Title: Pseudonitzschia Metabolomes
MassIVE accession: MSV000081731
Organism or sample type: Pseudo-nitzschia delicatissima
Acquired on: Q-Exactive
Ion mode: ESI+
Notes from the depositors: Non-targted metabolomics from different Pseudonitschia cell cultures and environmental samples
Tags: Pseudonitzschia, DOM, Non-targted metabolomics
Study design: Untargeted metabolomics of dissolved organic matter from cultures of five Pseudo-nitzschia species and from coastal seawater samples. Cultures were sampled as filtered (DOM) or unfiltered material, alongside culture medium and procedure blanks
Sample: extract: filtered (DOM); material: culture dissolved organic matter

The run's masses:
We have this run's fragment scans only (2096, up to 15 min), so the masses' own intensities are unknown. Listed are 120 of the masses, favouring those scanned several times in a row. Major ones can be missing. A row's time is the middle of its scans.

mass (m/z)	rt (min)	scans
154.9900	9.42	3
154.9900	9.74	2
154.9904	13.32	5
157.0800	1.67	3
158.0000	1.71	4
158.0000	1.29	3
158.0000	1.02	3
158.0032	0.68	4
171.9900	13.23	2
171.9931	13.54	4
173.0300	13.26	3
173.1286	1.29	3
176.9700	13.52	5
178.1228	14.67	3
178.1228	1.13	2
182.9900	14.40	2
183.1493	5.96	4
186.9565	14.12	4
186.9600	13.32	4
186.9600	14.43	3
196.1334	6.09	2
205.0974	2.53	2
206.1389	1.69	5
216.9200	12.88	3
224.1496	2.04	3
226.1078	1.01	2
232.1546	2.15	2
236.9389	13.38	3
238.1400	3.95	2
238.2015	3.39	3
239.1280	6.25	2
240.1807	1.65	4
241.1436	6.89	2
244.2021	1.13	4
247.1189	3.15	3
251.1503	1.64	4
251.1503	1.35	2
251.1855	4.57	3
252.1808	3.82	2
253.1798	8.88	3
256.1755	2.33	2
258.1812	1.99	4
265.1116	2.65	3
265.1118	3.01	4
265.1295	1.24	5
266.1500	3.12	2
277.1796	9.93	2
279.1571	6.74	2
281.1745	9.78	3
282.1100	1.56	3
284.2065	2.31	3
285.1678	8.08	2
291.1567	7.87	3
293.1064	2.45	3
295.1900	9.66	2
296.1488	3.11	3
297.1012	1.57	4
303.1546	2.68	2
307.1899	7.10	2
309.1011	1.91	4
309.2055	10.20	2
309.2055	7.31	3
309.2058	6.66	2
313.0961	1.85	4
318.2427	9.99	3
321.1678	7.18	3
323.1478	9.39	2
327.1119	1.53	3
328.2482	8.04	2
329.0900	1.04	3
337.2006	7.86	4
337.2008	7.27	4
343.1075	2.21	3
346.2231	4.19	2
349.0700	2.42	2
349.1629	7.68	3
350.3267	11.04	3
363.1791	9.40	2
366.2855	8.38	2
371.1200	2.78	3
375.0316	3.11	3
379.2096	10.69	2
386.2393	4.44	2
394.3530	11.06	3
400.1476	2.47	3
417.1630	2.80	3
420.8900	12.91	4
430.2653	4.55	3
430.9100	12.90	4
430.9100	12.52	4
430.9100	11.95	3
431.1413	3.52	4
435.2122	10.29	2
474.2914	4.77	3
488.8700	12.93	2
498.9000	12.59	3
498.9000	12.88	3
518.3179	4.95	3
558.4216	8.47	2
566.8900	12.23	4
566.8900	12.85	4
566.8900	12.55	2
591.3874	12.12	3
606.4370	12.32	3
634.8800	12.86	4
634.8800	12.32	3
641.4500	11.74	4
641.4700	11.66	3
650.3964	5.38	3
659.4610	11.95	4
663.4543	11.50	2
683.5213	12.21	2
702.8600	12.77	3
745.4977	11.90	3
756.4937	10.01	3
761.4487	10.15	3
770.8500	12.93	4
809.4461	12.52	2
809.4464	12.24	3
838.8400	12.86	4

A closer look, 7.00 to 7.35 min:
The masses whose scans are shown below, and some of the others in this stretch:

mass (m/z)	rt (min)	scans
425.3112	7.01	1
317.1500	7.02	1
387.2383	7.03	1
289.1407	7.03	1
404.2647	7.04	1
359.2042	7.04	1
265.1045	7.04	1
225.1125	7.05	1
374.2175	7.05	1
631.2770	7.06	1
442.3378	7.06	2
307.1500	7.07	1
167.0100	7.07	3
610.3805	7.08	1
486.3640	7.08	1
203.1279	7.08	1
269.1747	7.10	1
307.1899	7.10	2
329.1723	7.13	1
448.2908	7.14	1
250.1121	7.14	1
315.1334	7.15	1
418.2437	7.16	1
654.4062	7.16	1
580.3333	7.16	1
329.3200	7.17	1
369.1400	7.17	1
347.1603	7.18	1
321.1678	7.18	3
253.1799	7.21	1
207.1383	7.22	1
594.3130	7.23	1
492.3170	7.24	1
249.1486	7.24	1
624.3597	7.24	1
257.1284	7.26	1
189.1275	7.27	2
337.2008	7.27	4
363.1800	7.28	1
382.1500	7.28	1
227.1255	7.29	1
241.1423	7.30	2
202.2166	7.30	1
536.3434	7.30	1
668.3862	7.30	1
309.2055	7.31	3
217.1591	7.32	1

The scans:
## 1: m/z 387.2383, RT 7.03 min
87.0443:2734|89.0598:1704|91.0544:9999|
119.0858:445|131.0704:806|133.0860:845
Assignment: Ion formula C20H35O7+; adduct and structure open. This ion alone may not settle the call.
Peak assignments:
- 87.0443 C4H7O2+
- 89.0598 C4H9O2+
- 91.0544 C7H7+
- 119.0858 C9H11+
- 131.0704 C6H11O3+
- 133.0860 C6H13O3+

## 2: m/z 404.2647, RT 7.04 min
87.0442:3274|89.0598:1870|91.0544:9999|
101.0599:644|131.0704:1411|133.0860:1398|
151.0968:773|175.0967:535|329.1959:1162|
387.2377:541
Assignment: C20H38NO7+; most likely C20H34O7 as [M+NH4]+. No structure assigned.
Peak assignments:
- 87.0442 C4H7O2+
- 89.0598 C4H9O2+
- 91.0544 C7H7+
- 101.0599 C5H9O2+
- 131.0704 C6H11O3+
- 133.0860 C6H13O3+
- 151.0968 C6H15O4+
- 175.0967 C8H15O4+
- 329.1959 C17H29O6+ (loss of C3H9NO)
- 387.2377 C20H35O7+ (loss of NH3)

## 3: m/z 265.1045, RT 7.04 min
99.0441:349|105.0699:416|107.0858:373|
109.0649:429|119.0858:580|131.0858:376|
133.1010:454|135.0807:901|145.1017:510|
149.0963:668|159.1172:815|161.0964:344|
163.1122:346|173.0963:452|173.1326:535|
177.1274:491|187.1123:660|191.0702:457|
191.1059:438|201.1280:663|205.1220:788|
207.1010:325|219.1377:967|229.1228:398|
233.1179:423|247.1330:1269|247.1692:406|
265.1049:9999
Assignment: C12H18NaO5+; most likely C12H18O5 as [M+Na]+. No structure assigned.
Peak assignments:
- 99.0441 C5H7O2+
- 105.0699 C8H9+
- 107.0858 C8H11+
- 109.0649 C7H9O+
- 119.0858 C9H11+
- 131.0858 C10H11+
- 133.1010 C10H13+
- 135.0807 C9H11O+
- 145.1017 C11H13+
- 149.0963 C10H13O+
- 161.0964 C11H13O+
- 163.1122 C11H15O+
- 173.0963 C12H13O+
- 191.0702 C11H11O3+
- 207.1010 C12H15O3+
- 265.1049 C12H18NaO5+ (precursor)

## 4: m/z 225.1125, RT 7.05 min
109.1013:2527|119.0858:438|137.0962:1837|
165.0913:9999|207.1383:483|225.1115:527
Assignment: C12H17O4+; most likely C12H16O4 as [M+H]+. No structure assigned.
Candidates for C12H16O4 [M+H]+, with the chance of each:
- COC(=O)C12CCC(C)(C(=O)C1=O)C2(C)C 0.25
- CC(=O)OC1CC2C(=O)C(=O)C1(C)C2(C)C 0.25
- methyl 5-methyl-2,6-dioxobicyclo[3.3.1]nonane-1-carboxylate, COC(=O)C12CCC(=O)C(C)(CCC1=O)C2 0.12
- C=C(C)C1(C(=O)OC)CCC(=O)C(C)C1=O 0.09
- none of these 0.29
Peak assignments:
- 109.1013 C8H13+
- 119.0858 C9H11+
- 137.0962 C9H13O+ (loss of C3H4O3)
- 165.0913 C10H13O2+ (loss of C2H4O2)
- 225.1115 C12H17O4+ (precursor)

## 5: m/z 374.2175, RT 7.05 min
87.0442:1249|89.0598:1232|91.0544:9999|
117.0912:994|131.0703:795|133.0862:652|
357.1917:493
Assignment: C18H32NO7+; most likely C18H28O7 as [M+NH4]+. No structure assigned.
Candidates for C18H28O7 [M+NH4]+, with the chance of each:
- COC(=O)COCCOCCOCCOCCOCc1ccccc1 0.08
- O=C(CCOCCOCCOCCOCCO)OCc1ccccc1 0.08
- O=C(O)CCOCCOCCOCCOCCOCc1ccccc1 0.08
- none of these 0.76
Peak assignments:
- 87.0442 C4H7O2+
- 89.0598 C4H9O2+
- 91.0544 C7H7+
- 117.0912 C6H13O2+
- 131.0703 C6H11O3+
- 133.0862 C6H13O3+
- 357.1917 C18H29O7+ (loss of NH3)

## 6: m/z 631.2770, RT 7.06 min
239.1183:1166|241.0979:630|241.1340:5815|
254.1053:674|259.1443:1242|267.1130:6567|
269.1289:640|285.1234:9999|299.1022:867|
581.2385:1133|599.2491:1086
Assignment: C34H39N4O8+; most likely C34H38N4O8 as [M+H]+. No structure assigned. Likely class: Tetrapyrroles and derivatives.
Peak assignments:
- 239.1183 C15H15N2O+
- 241.0979 C14H13N2O2+
- 241.1340 C15H17N2O+
- 259.1443 C15H19N2O2+
- 267.1130 C16H15N2O2+
- 269.1289 C16H17N2O2+
- 285.1234 C16H17N2O3+
- 299.1022 C16H15N2O4+
- 581.2385 C33H33N4O6+
- 599.2491 C33H35N4O7+ (loss of CH4O)

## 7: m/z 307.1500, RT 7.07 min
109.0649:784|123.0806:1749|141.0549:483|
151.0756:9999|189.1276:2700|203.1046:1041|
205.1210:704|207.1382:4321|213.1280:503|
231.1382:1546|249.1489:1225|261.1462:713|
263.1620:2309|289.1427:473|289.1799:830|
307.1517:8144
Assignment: By mass alone: 123.0806 C8H11O+, 109.0649 C7H9O+.

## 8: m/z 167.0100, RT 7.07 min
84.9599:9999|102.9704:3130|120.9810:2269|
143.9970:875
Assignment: Likely calcium adduct ion: CaC3H8N2O2Na+.

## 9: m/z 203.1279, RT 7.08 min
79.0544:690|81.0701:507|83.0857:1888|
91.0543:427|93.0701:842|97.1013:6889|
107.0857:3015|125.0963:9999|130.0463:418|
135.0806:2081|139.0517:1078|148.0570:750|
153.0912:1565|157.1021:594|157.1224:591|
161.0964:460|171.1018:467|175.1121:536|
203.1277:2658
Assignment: [M+H]+ of C10H18O4; best candidate, uncertain: COC(=O)CCCCCCCC(=O)O.
Candidates for C10H18O4 [M+H]+, with the chance of each:
- COC(=O)CCCCCCCC(=O)O 0.64
- Sebacic acid, O=C(O)CCCCCCCCC(=O)O 0.09
- none of these 0.27
Peak assignments:
- 79.0544 C6H7+
- 81.0701 C6H9+
- 83.0857 C6H11+
- 91.0543 C7H7+
- 93.0701 C7H9+
- 97.1013 C7H13+
- 107.0857 C8H11+
- 125.0963 C8H13O+ (loss of C2H6O3)
- 135.0806 C9H11O+
- 153.0912 C9H13O2+
- 157.1224 C9H17O2+ (loss of CH2O2)
- 171.1018 C9H15O3+ (loss of CH4O)
- 203.1277 C10H19O4+ (precursor)

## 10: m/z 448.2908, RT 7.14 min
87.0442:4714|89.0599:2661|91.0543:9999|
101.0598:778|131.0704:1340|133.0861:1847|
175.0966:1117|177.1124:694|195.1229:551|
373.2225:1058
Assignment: C22H42NO8+; most likely C22H38O8 as [M+NH4]+. No structure assigned. Likely class: Benzene and substituted derivatives.
Candidates for C22H38O8 [M+NH4]+, with the chance of each:
- OCCOCCOCCOCCOCCOCCOCCCOCc1ccccc1 0.11
- none of these 0.89
Peak assignments:
- 87.0442 C4H7O2+
- 89.0599 C4H9O2+
- 91.0543 C7H7+
- 101.0598 C5H9O2+
- 131.0704 C6H11O3+
- 133.0861 C6H13O3+
- 175.0966 C8H15O4+
- 177.1124 C8H17O4+
- 195.1229 C8H19O5+
- 373.2225 C19H33O7+ (loss of C3H9NO)

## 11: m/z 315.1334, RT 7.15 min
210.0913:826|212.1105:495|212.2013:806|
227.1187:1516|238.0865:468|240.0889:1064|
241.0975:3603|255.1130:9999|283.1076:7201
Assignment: Ion formula C17H19N2O4+; adduct and structure open.
Peak assignments:
- 210.0913 C14H12NO+
- 227.1187 C14H15N2O+ (loss of C3H4O3)
- 238.0865 C15H12NO2+ (loss of C2H7NO2)
- 240.0889 C14H12N2O2+•
- 241.0975 C14H13N2O2+ (loss of C3H6O2)
- 255.1130 C15H15N2O2+ (loss of C2H4O2)
- 283.1076 C16H15N2O3+ (loss of CH4O)

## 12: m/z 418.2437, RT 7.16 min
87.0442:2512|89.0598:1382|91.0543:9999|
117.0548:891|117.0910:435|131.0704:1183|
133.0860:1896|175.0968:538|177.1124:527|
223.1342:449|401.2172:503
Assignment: C20H36NO8+; most likely C20H32O8 as [M+NH4]+. No structure assigned. Likely class: Benzene and substituted derivatives.
Candidates for C20H32O8 [M+NH4]+, with the chance of each:
- O=C(O)CCOCCOCCOCCOCCOCCOCc1ccccc1 0.23
- O=C(CCOCCOCCOCCOCCOCCO)OCc1ccccc1 0.13
- none of these 0.64
Peak assignments:
- 87.0442 C4H7O2+
- 89.0598 C4H9O2+
- 91.0543 C7H7+
- 117.0548 C5H9O3+
- 117.0910 C6H13O2+
- 131.0704 C6H11O3+
- 133.0860 C6H13O3+
- 175.0968 C8H15O4+
- 177.1124 C8H17O4+
- 401.2172 C20H33O8+ (loss of NH3)

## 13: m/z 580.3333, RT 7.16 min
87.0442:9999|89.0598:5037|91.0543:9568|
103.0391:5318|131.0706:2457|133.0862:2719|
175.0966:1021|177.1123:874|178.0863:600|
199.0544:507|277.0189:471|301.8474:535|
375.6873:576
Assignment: C27H50NO12+; most likely C27H46O12 as [M+NH4]+. No structure assigned. Likely class: Benzene and substituted derivatives.
Candidates for C27H46O12 [M+NH4]+, with the chance of each:
- O=C(O)COCCOCCOCCOCCOCCOCCOCCOCCOCCOCc1ccccc1 0.48
- O=C(COCCOCCOCCOCCOCCOCCOCCOCCOCCO)OCc1ccccc1 (in silico) 0.05
- none of these 0.47
Peak assignments:
- 87.0442 C4H7O2+
- 89.0598 C4H9O2+
- 91.0543 C7H7+
- 103.0391 C4H7O3+
- 131.0706 C6H11O3+
- 133.0862 C6H13O3+
- 175.0966 C8H15O4+
- 177.1123 C8H17O4+
- 178.0863 C10H12NO2+
- 277.0189 C9H9O10+

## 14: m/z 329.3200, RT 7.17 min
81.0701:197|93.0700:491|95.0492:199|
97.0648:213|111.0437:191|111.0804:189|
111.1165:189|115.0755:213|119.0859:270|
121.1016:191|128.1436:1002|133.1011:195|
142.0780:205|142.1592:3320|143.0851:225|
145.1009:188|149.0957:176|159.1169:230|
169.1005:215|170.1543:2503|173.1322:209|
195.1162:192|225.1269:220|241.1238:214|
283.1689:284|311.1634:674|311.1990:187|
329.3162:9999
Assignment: By mass alone: 173.1322 C13H17+, 159.1169 C12H15+, 145.1009 C11H13+, 133.1011 C10H13+, 128.1436 C8H18N+, 121.1016 C9H13+, 119.0859 C9H11+, 115.0755 C6H11O2+, 111.1165 C8H15+, 111.0804 C7H11O+, 97.0648 C6H9O+, 95.0492 C6H7O+, 93.0700 C7H9+, 81.0701 C6H9+.

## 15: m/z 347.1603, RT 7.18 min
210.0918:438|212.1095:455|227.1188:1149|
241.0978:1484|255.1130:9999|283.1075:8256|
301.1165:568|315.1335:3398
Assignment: C18H23N2O5+; most likely C18H22N2O5 as [M+H]+. No structure assigned.
Peak assignments:
- 210.0918 C14H12NO+
- 227.1188 C14H15N2O+
- 241.0978 C14H13N2O2+
- 255.1130 C15H15N2O2+ (loss of C3H8O3)
- 283.1075 C16H15N2O3+
- 315.1335 C17H19N2O4+ (loss of CH4O)

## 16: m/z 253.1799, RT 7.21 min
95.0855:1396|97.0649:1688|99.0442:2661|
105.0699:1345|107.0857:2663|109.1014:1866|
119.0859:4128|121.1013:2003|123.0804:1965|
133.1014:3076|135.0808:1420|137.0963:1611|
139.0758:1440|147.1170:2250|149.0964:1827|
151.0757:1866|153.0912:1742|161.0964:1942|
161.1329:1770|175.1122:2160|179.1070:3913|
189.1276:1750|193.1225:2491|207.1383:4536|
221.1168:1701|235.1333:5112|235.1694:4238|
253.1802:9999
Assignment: C15H25O3+; most likely C15H24O3 as [M+H]+. No structure assigned.
Peak assignments:
- 95.0855 C7H11+
- 97.0649 C6H9O+
- 99.0442 C5H7O2+
- 105.0699 C8H9+
- 107.0857 C8H11+
- 109.1014 C8H13+
- 119.0859 C9H11+
- 121.1013 C9H13+
- 123.0804 C8H11O+
- 133.1014 C10H13+
- 135.0808 C9H11O+
- 137.0963 C9H13O+
- 139.0758 C8H11O2+
- 147.1170 C11H15+
- 149.0964 C10H13O+
- 151.0757 C9H11O2+
- 153.0912 C9H13O2+
- 161.1329 C12H17+ (loss of C3H8O3)
- 175.1122 C12H15O+
- 179.1070 C11H15O2+ (loss of C4H10O)
- 189.1276 C13H17O+
- 193.1225 C12H17O2+ (loss of C3H8O)
- 207.1383 C13H19O2+ (loss of C2H6O)
- 235.1694 C15H23O2+ (loss of H2O)
- 253.1802 C15H25O3+ (precursor)

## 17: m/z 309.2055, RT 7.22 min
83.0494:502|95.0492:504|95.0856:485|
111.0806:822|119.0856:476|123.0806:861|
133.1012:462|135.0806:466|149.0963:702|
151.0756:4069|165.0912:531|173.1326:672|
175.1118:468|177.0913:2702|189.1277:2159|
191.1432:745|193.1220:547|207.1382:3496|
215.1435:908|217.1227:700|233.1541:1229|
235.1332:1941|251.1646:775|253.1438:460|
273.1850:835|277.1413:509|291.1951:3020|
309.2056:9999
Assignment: Tentative composition C18H29O4+. This scan alone may not settle the call.
Peak assignments:
- 83.0494 C5H7O+
- 95.0492 C6H7O+
- 95.0856 C7H11+
- 111.0806 C7H11O+
- 119.0856 C9H11+
- 123.0806 C8H11O+
- 133.1012 C10H13+
- 135.0806 C9H11O+
- 149.0963 C10H13O+
- 151.0756 C9H11O2+
- 165.0912 C10H13O2+
- 173.1326 C13H17+
- 175.1118 C12H15O+
- 177.0913 C11H13O2+
- 189.1277 C13H17O+
- 191.1432 C13H19O+
- 193.1220 C12H17O2+
- 207.1382 C13H19O2+
- 215.1435 C15H19O+
- 233.1541 C15H21O2+ (loss of C3H8O2)
- 235.1332 C14H19O3+ (loss of C4H10O)
- 251.1646 C15H23O3+ (loss of C3H6O)
- 253.1438 C14H21O4+ (loss of C4H8)
- 273.1850 C18H25O2+ (loss of 2 H2O)
- 291.1951 C18H27O3+ (loss of H2O)
- 309.2056 C18H29O4+ (precursor)

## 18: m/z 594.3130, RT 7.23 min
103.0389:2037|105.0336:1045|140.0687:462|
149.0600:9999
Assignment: Likely O=C(O)COCCOCCOCCOCCOCCOCCOCCOCCOCCOC(=O)c1ccccc1 (C27H44O13, [M+NH4]+).
Candidates for C27H44O13 [M+NH4]+, with the chance of each:
- O=C(O)COCCOCCOCCOCCOCCOCCOCCOCCOCCOC(=O)c1ccccc1 0.77
- none of these 0.23
Peak assignments:
- 103.0389 C4H7O3+
- 105.0336 C7H5O+ benzoyl
- 149.0600 C9H9O2+

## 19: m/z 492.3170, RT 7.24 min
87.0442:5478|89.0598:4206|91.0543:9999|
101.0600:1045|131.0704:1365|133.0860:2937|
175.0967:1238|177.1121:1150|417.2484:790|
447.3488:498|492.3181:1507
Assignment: C24H46NO9+; most likely C24H42O9 as [M+NH4]+. No structure assigned. Likely class: Benzene and substituted derivatives.
Peak assignments:
- 87.0442 C4H7O2+
- 89.0598 C4H9O2+
- 91.0543 C7H7+
- 101.0600 C5H9O2+
- 131.0704 C6H11O3+
- 133.0860 C6H13O3+
- 175.0967 C8H15O4+
- 177.1121 C8H17O4+
- 417.2484 C21H37O8+ (loss of C3H9NO)
- 492.3181 C24H46NO9+ (precursor)

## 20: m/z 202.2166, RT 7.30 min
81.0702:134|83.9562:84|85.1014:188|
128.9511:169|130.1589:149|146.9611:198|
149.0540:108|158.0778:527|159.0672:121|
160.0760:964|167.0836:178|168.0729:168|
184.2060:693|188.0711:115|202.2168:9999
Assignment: Tentative composition C12H28NO+.

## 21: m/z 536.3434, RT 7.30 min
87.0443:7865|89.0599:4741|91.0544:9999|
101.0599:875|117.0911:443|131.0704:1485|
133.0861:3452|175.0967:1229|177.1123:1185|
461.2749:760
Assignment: C26H50NO10+; most likely C26H46O10 as [M+NH4]+. No structure assigned. Likely class: Benzene and substituted derivatives.
Candidates for C26H46O10 [M+NH4]+, with the chance of each:
- OCCOCCOCCOCCOCCOCCOCCOCCOCCCOCc1ccccc1 0.21
- OCCOCCOCCOCCOCCOCCOCCOCCOCCOCCc1ccccc1 0.05
- COCCOCCOCCOCCOCCOCCOCCOCCOCCOCc1ccccc1 0.03
- none of these 0.71
Peak assignments:
- 87.0443 C4H7O2+
- 89.0599 C4H9O2+
- 91.0544 C7H7+
- 101.0599 C5H9O2+
- 117.0911 C6H13O2+
- 131.0704 C6H11O3+
- 133.0861 C6H13O3+
- 175.0967 C8H15O4+
- 177.1123 C8H17O4+
- 461.2749 C23H41O9+ (loss of C3H9NO)

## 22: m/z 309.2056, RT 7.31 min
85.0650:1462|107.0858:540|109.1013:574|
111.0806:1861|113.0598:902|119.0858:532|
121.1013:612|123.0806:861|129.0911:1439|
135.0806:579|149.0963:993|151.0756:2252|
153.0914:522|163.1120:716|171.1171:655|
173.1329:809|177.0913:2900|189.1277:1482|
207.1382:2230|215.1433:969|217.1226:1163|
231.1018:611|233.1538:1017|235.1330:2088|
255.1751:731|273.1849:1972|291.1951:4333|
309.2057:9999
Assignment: Tentative composition C18H29O4+. This scan alone may not settle the call.
Peak assignments:
- 85.0650 C5H9O+
- 107.0858 C8H11+
- 109.1013 C8H13+
- 111.0806 C7H11O+
- 113.0598 C6H9O2+
- 119.0858 C9H11+
- 121.1013 C9H13+
- 123.0806 C8H11O+
- 129.0911 C7H13O2+
- 135.0806 C9H11O+
- 149.0963 C10H13O+
- 151.0756 C9H11O2+
- 153.0914 C9H13O2+
- 163.1120 C11H15O+
- 173.1329 C13H17+
- 177.0913 C11H13O2+
- 189.1277 C13H17O+
- 207.1382 C13H19O2+
- 215.1433 C15H19O+
- 233.1538 C15H21O2+ (loss of C3H8O2)
- 235.1330 C14H19O3+ (loss of C4H10O)
- 255.1751 C18H23O+ (loss of 3 H2O)
- 273.1849 C18H25O2+ (loss of 2 H2O)
- 291.1951 C18H27O3+ (loss of H2O)
- 309.2057 C18H29O4+ (precursor)

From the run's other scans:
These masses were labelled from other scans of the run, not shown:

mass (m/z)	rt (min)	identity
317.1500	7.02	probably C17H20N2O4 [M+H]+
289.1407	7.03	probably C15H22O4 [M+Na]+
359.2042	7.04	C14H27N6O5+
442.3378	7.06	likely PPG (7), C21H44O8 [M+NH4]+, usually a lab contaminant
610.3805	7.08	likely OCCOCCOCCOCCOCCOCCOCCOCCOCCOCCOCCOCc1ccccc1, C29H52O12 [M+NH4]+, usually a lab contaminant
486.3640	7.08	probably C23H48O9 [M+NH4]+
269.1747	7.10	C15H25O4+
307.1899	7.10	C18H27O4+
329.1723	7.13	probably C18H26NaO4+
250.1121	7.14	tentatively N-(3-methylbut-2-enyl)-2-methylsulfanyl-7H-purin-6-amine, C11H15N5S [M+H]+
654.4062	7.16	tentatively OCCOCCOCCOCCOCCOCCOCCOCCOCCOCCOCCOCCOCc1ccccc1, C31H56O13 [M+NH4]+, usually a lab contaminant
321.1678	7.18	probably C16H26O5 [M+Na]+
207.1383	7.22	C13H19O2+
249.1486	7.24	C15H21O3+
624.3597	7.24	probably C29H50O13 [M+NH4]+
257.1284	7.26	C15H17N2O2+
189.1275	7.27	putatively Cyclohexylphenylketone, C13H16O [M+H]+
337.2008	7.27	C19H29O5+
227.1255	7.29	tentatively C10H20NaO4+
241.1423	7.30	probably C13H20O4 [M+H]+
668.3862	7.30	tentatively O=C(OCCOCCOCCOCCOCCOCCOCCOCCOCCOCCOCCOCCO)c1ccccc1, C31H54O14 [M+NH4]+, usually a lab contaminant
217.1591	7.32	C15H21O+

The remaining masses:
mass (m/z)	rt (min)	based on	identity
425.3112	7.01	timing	probably [M+H]+ of the molecule that gives 442.3378 (likely PPG (7)), usually a lab contaminant
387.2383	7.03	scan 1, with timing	probably [M+H]+ of the molecule that gives 404.2647 (C20H34O7), in a PEG-type series, so probably a contaminant
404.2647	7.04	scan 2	probably C20H34O7 [M+NH4]+, in a PEG-type series, so probably a contaminant
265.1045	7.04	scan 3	probably C12H18O5 [M+Na]+
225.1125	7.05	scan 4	probably C12H16O4 [M+H]+
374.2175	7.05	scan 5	probably C18H28O7 [M+NH4]+
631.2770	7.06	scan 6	probably C34H38N4O8 [M+H]+
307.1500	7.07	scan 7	unknown
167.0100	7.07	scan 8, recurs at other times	probably a calcium adduct ion (perhaps background, or a peak's tail)
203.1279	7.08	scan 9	tentatively COC(=O)CCCCCCCC(=O)O, C10H18O4 [M+H]+
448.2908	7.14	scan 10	probably C22H38O8 [M+NH4]+, in a PEG-type series, so probably a contaminant
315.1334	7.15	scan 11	C17H19N2O4+
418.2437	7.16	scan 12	probably C20H32O8 [M+NH4]+
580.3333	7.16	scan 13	probably C27H46O12 [M+NH4]+
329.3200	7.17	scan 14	unknown
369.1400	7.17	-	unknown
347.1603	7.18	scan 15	probably C18H22N2O5 [M+H]+
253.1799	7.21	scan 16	probably C15H24O3 [M+H]+
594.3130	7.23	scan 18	likely O=C(O)COCCOCCOCCOCCOCCOCCOCCOCCOCCOC(=O)c1ccccc1, C27H44O13 [M+NH4]+, usually a lab contaminant
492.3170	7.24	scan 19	probably C24H42O9 [M+NH4]+, in a PEG-type series, so probably a contaminant
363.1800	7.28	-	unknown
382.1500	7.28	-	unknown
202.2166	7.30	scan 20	tentatively C12H28NO+
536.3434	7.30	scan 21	probably C26H46O10 [M+NH4]+, in a PEG-type series, so probably a contaminant
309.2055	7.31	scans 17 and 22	tentatively C18H29O4+

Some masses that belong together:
- At 7.04 min, 2 masses probably come from one molecule, C20H34O7, in a PEG-type series, so probably a contaminant: 404.2647 [M+NH4]+ and 387.2383 [M+H]+.
- At 7.06 min, 2 masses probably come from one molecule, likely PPG (7) (C21H44O8), usually a lab contaminant: 442.3378 [M+NH4]+ and 425.3112 [M+H]+.